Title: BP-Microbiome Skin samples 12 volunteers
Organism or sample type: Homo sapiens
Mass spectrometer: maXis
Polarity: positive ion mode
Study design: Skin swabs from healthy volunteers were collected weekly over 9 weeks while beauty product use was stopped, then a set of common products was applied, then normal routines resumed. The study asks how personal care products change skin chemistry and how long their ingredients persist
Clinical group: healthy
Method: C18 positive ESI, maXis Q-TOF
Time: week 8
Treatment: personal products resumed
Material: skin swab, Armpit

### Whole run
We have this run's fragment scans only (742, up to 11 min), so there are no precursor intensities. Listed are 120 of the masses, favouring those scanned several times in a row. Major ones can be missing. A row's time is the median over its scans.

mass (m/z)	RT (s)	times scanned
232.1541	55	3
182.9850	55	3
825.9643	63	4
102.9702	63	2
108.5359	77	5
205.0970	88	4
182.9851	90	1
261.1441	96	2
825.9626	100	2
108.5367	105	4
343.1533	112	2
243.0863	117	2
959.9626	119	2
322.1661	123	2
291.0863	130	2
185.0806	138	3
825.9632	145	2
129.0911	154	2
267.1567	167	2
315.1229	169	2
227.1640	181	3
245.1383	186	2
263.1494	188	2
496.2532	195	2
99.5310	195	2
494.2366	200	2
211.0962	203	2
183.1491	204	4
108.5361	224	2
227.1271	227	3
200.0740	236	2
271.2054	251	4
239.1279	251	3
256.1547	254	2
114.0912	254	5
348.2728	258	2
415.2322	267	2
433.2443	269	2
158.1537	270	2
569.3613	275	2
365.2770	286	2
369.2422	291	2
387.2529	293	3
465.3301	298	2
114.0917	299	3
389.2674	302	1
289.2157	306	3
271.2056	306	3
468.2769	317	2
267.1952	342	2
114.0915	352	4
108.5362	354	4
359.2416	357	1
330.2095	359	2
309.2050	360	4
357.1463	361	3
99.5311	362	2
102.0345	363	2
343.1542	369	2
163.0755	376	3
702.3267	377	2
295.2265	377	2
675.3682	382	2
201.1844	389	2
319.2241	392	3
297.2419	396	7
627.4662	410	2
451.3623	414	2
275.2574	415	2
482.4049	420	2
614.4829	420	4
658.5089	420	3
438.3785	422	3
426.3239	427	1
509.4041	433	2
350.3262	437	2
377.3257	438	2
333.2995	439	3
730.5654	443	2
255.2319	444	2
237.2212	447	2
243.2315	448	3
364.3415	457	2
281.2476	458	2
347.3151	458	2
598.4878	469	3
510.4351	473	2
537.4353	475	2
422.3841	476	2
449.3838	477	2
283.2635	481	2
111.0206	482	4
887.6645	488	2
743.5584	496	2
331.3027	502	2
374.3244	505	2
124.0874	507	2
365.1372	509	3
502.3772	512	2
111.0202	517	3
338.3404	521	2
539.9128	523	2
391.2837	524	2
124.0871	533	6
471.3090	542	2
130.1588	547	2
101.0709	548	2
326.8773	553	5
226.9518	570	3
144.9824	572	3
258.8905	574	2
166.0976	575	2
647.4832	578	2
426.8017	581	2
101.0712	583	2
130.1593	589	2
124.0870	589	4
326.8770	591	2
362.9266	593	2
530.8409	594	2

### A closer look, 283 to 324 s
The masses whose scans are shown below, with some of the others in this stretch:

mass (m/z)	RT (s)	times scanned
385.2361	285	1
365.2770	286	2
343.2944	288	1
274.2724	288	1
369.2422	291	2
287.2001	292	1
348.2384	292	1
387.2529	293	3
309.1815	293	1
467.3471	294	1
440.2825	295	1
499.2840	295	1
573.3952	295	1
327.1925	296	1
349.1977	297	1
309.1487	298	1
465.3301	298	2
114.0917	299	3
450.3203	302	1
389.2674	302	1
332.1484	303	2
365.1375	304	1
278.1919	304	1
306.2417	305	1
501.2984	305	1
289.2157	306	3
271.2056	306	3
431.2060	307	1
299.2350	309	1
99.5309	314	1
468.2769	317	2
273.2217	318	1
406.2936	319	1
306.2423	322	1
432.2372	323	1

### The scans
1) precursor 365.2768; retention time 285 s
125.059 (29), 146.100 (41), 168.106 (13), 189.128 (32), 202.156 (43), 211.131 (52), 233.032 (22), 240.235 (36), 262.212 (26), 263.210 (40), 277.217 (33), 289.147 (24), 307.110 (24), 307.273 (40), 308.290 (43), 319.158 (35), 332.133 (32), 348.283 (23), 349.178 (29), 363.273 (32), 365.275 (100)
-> Fragments: 277.217 C18H29O2+, 262.212 C15H29NNaO+, 202.156 C12H21NNa+, 189.128 C13H17O+, 125.059 C7H9O2+. Lauramidopropyl betaine, CCCCCCCCCCCC(=O)NCCC[N+](C)(C)CC(=O)[O-] or a close isomer (C19H38N2O3, [M+Na]+).

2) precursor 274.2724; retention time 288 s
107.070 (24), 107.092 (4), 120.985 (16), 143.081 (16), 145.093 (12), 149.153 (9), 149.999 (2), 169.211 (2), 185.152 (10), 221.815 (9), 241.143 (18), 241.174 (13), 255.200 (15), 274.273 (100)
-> Best ion formula, uncertain: C16H36NO2+. A better scan would help confirm this.

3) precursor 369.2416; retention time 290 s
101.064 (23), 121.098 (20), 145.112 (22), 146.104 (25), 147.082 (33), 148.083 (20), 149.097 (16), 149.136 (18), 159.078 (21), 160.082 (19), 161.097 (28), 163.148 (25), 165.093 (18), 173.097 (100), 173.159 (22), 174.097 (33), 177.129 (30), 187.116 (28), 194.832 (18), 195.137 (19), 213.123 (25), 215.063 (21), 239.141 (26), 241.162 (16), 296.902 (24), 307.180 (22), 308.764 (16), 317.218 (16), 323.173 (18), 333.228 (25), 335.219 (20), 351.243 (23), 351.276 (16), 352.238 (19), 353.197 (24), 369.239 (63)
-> Best ion formula, uncertain: C24H33O3+. A better scan would help confirm this. Much of the strong signal is not assigned to this ion.

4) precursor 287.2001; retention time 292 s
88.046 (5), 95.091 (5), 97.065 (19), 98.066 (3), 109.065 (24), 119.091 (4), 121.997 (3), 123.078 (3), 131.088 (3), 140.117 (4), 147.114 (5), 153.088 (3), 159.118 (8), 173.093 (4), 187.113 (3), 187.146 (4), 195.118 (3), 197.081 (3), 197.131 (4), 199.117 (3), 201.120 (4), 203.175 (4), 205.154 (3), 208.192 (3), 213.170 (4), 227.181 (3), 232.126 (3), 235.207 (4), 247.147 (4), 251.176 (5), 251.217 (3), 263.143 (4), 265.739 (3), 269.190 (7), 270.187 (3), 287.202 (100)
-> Tentatively 4-Androstene-3,17-dione, CC12CCC3C(CCC4=CC(=O)CCC43C)C1CCC2=O or a related isomer (C19H26O2, [M+H]+).

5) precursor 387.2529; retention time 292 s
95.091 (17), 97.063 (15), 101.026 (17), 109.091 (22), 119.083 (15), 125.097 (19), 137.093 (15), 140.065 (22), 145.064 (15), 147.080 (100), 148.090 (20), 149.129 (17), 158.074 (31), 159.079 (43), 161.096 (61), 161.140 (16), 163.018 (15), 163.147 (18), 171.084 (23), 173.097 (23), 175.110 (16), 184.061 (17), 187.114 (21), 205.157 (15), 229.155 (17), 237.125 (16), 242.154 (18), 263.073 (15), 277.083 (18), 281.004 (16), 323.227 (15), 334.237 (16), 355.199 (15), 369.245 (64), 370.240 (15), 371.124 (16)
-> Ion formula C24H35O4+; adduct and structure open.

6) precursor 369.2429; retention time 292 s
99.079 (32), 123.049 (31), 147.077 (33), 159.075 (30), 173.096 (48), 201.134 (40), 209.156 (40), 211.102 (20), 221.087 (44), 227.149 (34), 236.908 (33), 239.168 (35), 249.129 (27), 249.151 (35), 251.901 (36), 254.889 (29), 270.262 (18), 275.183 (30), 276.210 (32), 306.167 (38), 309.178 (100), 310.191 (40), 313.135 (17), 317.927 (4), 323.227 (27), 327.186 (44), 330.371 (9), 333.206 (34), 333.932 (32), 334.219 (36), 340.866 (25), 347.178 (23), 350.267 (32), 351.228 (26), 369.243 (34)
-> Best ion formula, uncertain: C24H33O3+. A better scan would help confirm this. Much of the strong signal is not assigned to this ion.

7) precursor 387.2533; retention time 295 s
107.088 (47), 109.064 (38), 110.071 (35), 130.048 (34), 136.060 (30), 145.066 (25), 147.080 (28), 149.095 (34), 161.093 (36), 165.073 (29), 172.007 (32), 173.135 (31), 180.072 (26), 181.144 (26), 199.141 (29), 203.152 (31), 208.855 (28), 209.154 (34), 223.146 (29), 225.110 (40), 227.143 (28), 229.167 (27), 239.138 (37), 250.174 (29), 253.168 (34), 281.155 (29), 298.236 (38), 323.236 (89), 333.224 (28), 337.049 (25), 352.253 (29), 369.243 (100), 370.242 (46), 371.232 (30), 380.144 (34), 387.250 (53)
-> Best ion formula, uncertain: C24H35O4+. Much of the strong signal is not assigned to this ion.

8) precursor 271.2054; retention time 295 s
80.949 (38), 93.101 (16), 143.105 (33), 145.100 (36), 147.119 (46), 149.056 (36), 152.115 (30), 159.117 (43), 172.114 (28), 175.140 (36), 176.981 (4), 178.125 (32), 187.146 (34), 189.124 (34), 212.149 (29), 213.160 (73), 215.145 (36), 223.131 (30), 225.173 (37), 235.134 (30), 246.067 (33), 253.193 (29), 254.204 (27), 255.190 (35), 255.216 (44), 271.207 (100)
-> Ion formula C19H27O+; adduct and structure open. A better scan would help confirm this. Much of the strong signal is not assigned to this ion.

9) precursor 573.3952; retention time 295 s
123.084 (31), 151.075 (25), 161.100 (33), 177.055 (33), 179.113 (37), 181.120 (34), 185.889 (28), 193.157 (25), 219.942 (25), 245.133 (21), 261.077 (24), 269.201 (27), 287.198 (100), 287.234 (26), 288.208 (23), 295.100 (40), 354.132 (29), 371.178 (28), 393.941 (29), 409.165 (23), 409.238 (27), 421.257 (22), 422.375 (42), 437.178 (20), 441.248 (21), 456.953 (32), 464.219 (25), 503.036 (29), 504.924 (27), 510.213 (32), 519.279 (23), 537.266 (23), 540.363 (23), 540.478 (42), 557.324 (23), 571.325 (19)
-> Comes out with scan 4, and together they fit one molecule, C19H26O2, as [M+H]+ there and [2M+H]+ here. The ion is then C38H53O4+.

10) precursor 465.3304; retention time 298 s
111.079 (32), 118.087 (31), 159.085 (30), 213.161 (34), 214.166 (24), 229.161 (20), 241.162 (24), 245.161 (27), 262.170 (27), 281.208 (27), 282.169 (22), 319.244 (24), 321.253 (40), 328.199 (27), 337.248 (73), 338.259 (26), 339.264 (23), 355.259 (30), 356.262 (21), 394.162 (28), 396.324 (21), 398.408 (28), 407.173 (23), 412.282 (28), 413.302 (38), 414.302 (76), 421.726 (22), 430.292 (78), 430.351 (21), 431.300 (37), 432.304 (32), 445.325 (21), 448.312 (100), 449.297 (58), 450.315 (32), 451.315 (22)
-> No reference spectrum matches. Formula: undetermined. Losses from the precursor: HF to 445.325, H2O + NH3 to 430.292. Low-mass fragments fit 118.087 C5H12NO2+.

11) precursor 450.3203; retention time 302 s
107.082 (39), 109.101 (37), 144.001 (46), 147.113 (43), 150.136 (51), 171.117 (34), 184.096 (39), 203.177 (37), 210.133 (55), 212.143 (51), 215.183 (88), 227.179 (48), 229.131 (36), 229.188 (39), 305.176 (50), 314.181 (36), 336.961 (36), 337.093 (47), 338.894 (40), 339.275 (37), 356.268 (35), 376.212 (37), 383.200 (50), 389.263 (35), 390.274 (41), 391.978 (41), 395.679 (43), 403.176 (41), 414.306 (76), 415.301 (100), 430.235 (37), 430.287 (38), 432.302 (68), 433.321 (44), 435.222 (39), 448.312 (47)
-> Assigned ions: 212.143 C15H18N+, 210.133 C8H20NO5+. Best ion formula, uncertain: C26H44NO5+. Much of the strong signal is not assigned to this ion.

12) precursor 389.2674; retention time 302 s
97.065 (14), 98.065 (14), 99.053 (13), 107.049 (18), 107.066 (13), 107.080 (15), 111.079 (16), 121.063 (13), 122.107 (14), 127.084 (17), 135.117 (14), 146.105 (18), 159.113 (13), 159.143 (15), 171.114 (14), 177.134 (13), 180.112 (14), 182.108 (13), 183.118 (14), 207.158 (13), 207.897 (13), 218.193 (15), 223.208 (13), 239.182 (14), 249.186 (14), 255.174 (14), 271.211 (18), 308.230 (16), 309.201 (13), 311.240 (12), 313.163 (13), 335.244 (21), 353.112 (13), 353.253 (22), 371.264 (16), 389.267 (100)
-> Ion formula C24H37O4+; adduct and structure open. A better scan would help confirm this. Much of the strong signal is not assigned to this ion.

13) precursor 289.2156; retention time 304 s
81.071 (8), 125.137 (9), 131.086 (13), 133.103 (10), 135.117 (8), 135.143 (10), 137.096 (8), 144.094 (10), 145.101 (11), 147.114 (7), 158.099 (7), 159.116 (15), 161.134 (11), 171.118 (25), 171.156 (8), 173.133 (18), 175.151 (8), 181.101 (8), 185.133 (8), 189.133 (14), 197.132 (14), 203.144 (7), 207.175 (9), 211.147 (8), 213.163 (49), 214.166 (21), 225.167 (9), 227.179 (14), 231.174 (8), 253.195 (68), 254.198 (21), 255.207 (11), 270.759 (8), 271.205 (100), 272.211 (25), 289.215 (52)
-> Likely formula C19H28O2 ([M+H]+, ion C19H29O2+).
Chance of each structure for C19H28O2 [M+H]+:
- Dehydroepiandrosterone, CC12CCC3C(CC=C4CC(O)CCC43C)C1CCC2=O, p=13%
- not listed, p=87%

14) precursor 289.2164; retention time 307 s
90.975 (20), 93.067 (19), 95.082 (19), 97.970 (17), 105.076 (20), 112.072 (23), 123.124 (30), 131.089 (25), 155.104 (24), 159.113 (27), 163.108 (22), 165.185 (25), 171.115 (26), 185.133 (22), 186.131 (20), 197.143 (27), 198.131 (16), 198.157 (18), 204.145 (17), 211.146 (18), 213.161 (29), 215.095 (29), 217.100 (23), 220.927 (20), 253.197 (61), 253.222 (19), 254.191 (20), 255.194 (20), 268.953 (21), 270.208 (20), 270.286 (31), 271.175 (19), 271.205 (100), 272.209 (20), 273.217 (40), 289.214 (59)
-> Ion formula C19H29O2+; adduct and structure open. Much of the strong signal is not assigned to this ion.

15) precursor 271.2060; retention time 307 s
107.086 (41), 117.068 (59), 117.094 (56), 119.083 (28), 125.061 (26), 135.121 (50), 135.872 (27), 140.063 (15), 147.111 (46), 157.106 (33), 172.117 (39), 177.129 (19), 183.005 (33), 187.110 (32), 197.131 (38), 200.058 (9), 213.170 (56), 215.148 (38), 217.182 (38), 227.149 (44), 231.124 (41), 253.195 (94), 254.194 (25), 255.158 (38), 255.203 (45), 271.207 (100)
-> Assigned product ions: 253.195 C19H25+, 197.131 C15H17+, 107.086 C8H11+. Best ion formula, uncertain: C19H27O+. Much of the strong signal is not assigned to this ion.

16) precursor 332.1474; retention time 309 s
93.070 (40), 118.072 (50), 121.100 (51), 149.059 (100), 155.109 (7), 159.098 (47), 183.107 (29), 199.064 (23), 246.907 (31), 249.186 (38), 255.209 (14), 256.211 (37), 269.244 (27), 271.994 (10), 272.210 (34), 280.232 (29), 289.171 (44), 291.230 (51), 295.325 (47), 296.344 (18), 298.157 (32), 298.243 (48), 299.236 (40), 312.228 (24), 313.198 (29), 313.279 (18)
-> Best ion formula, uncertain: C18H22NO5+. A better scan would help confirm this. Much of the strong signal is not assigned to this ion.

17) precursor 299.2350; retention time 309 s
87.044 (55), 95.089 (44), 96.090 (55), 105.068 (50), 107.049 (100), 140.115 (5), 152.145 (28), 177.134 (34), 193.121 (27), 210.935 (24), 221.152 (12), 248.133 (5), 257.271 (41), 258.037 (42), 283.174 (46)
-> Best ion formula, uncertain: C21H31O+. May be an in-source fragment. Much of the strong signal is not assigned to this ion.

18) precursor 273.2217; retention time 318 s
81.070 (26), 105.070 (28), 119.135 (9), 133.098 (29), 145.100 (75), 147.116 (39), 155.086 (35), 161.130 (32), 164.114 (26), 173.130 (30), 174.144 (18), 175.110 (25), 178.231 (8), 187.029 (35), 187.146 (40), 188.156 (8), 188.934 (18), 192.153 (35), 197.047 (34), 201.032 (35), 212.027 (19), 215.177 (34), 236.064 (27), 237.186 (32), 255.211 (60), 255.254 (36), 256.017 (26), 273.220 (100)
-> Ion formula C19H29O+; adduct and structure open.

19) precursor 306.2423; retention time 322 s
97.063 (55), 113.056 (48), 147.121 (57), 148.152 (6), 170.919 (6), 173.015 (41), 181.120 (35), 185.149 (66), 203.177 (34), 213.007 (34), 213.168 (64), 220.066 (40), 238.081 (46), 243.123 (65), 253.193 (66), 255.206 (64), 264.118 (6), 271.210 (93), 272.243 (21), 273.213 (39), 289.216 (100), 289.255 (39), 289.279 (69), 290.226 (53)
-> Fragment formulas: 289.216 C19H29O2+, 253.193 C19H25+. Ion formula C19H32NO2+; adduct and structure open. Much of the strong signal is not assigned to this ion.

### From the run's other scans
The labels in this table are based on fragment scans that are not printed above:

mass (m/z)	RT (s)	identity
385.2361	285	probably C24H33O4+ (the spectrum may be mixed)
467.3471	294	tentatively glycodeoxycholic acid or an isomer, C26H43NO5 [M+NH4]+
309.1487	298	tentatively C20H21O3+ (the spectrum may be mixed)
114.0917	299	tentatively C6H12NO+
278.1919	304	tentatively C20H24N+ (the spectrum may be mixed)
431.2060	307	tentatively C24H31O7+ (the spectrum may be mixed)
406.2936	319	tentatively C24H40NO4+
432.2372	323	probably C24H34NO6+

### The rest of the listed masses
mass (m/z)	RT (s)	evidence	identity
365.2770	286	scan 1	likely Lauramidopropyl betaine or an isomer, C19H38N2O3 [M+Na]+, usually a lab contaminant
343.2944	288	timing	probably [M+H]+ of the molecule that gives 365.2770 (likely Lauramidopropyl betaine or an isomer), usually a lab contaminant
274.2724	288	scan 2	tentatively C16H36NO2+
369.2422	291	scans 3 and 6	tentatively C24H33O3+ (the spectrum may be mixed)
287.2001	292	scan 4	tentatively 4-Androstene-3,17-dione or an isomer, C19H26O2 [M+H]+
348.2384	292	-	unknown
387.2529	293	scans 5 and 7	probably C24H35O4+
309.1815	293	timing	probably [M+Na]+ of the molecule that gives 287.2001 (tentatively 4-Androstene-3,17-dione or an isomer)
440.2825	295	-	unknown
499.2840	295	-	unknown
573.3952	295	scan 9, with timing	probably [2M+H]+ of the molecule that gives 287.2001 (tentatively 4-Androstene-3,17-dione or an isomer)
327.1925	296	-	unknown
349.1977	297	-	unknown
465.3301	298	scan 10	unknown
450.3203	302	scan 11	tentatively C26H44NO5+ (the spectrum may be mixed)
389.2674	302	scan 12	probably C24H37O4+ (the spectrum may be mixed)
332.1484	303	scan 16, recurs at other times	tentatively C18H22NO5+ (the spectrum may be mixed) (perhaps background, or a peak's tail)
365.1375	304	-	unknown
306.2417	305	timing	probably [M+NH4]+ of the molecule that gives 289.2157 (C19H28O2)
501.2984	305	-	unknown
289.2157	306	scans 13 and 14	probably C19H28O2 [M+H]+
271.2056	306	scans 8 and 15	probably C19H27O+ (the spectrum may be mixed)
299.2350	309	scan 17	tentatively C21H31O+ (the spectrum may be mixed)
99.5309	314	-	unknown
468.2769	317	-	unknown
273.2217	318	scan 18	probably C19H29O+
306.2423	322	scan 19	probably C19H32NO2+ (the spectrum may be mixed)

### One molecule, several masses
- At 286 s, 2 masses probably come from one molecule, likely Lauramidopropyl betaine or an isomer (C19H38N2O3), usually a lab contaminant: 365.2770 [M+Na]+ and 343.2944 [M+H]+.
- At 292 s, 3 masses probably come from one molecule, tentatively 4-Androstene-3,17-dione or an isomer (C19H26O2): 287.2001 [M+H]+, 309.1815 [M+Na]+ and 573.3952 [2M+H]+.
- At 306 s, 2 masses probably come from one molecule, C19H28O2: 289.2157 [M+H]+ and 306.2417 [M+NH4]+.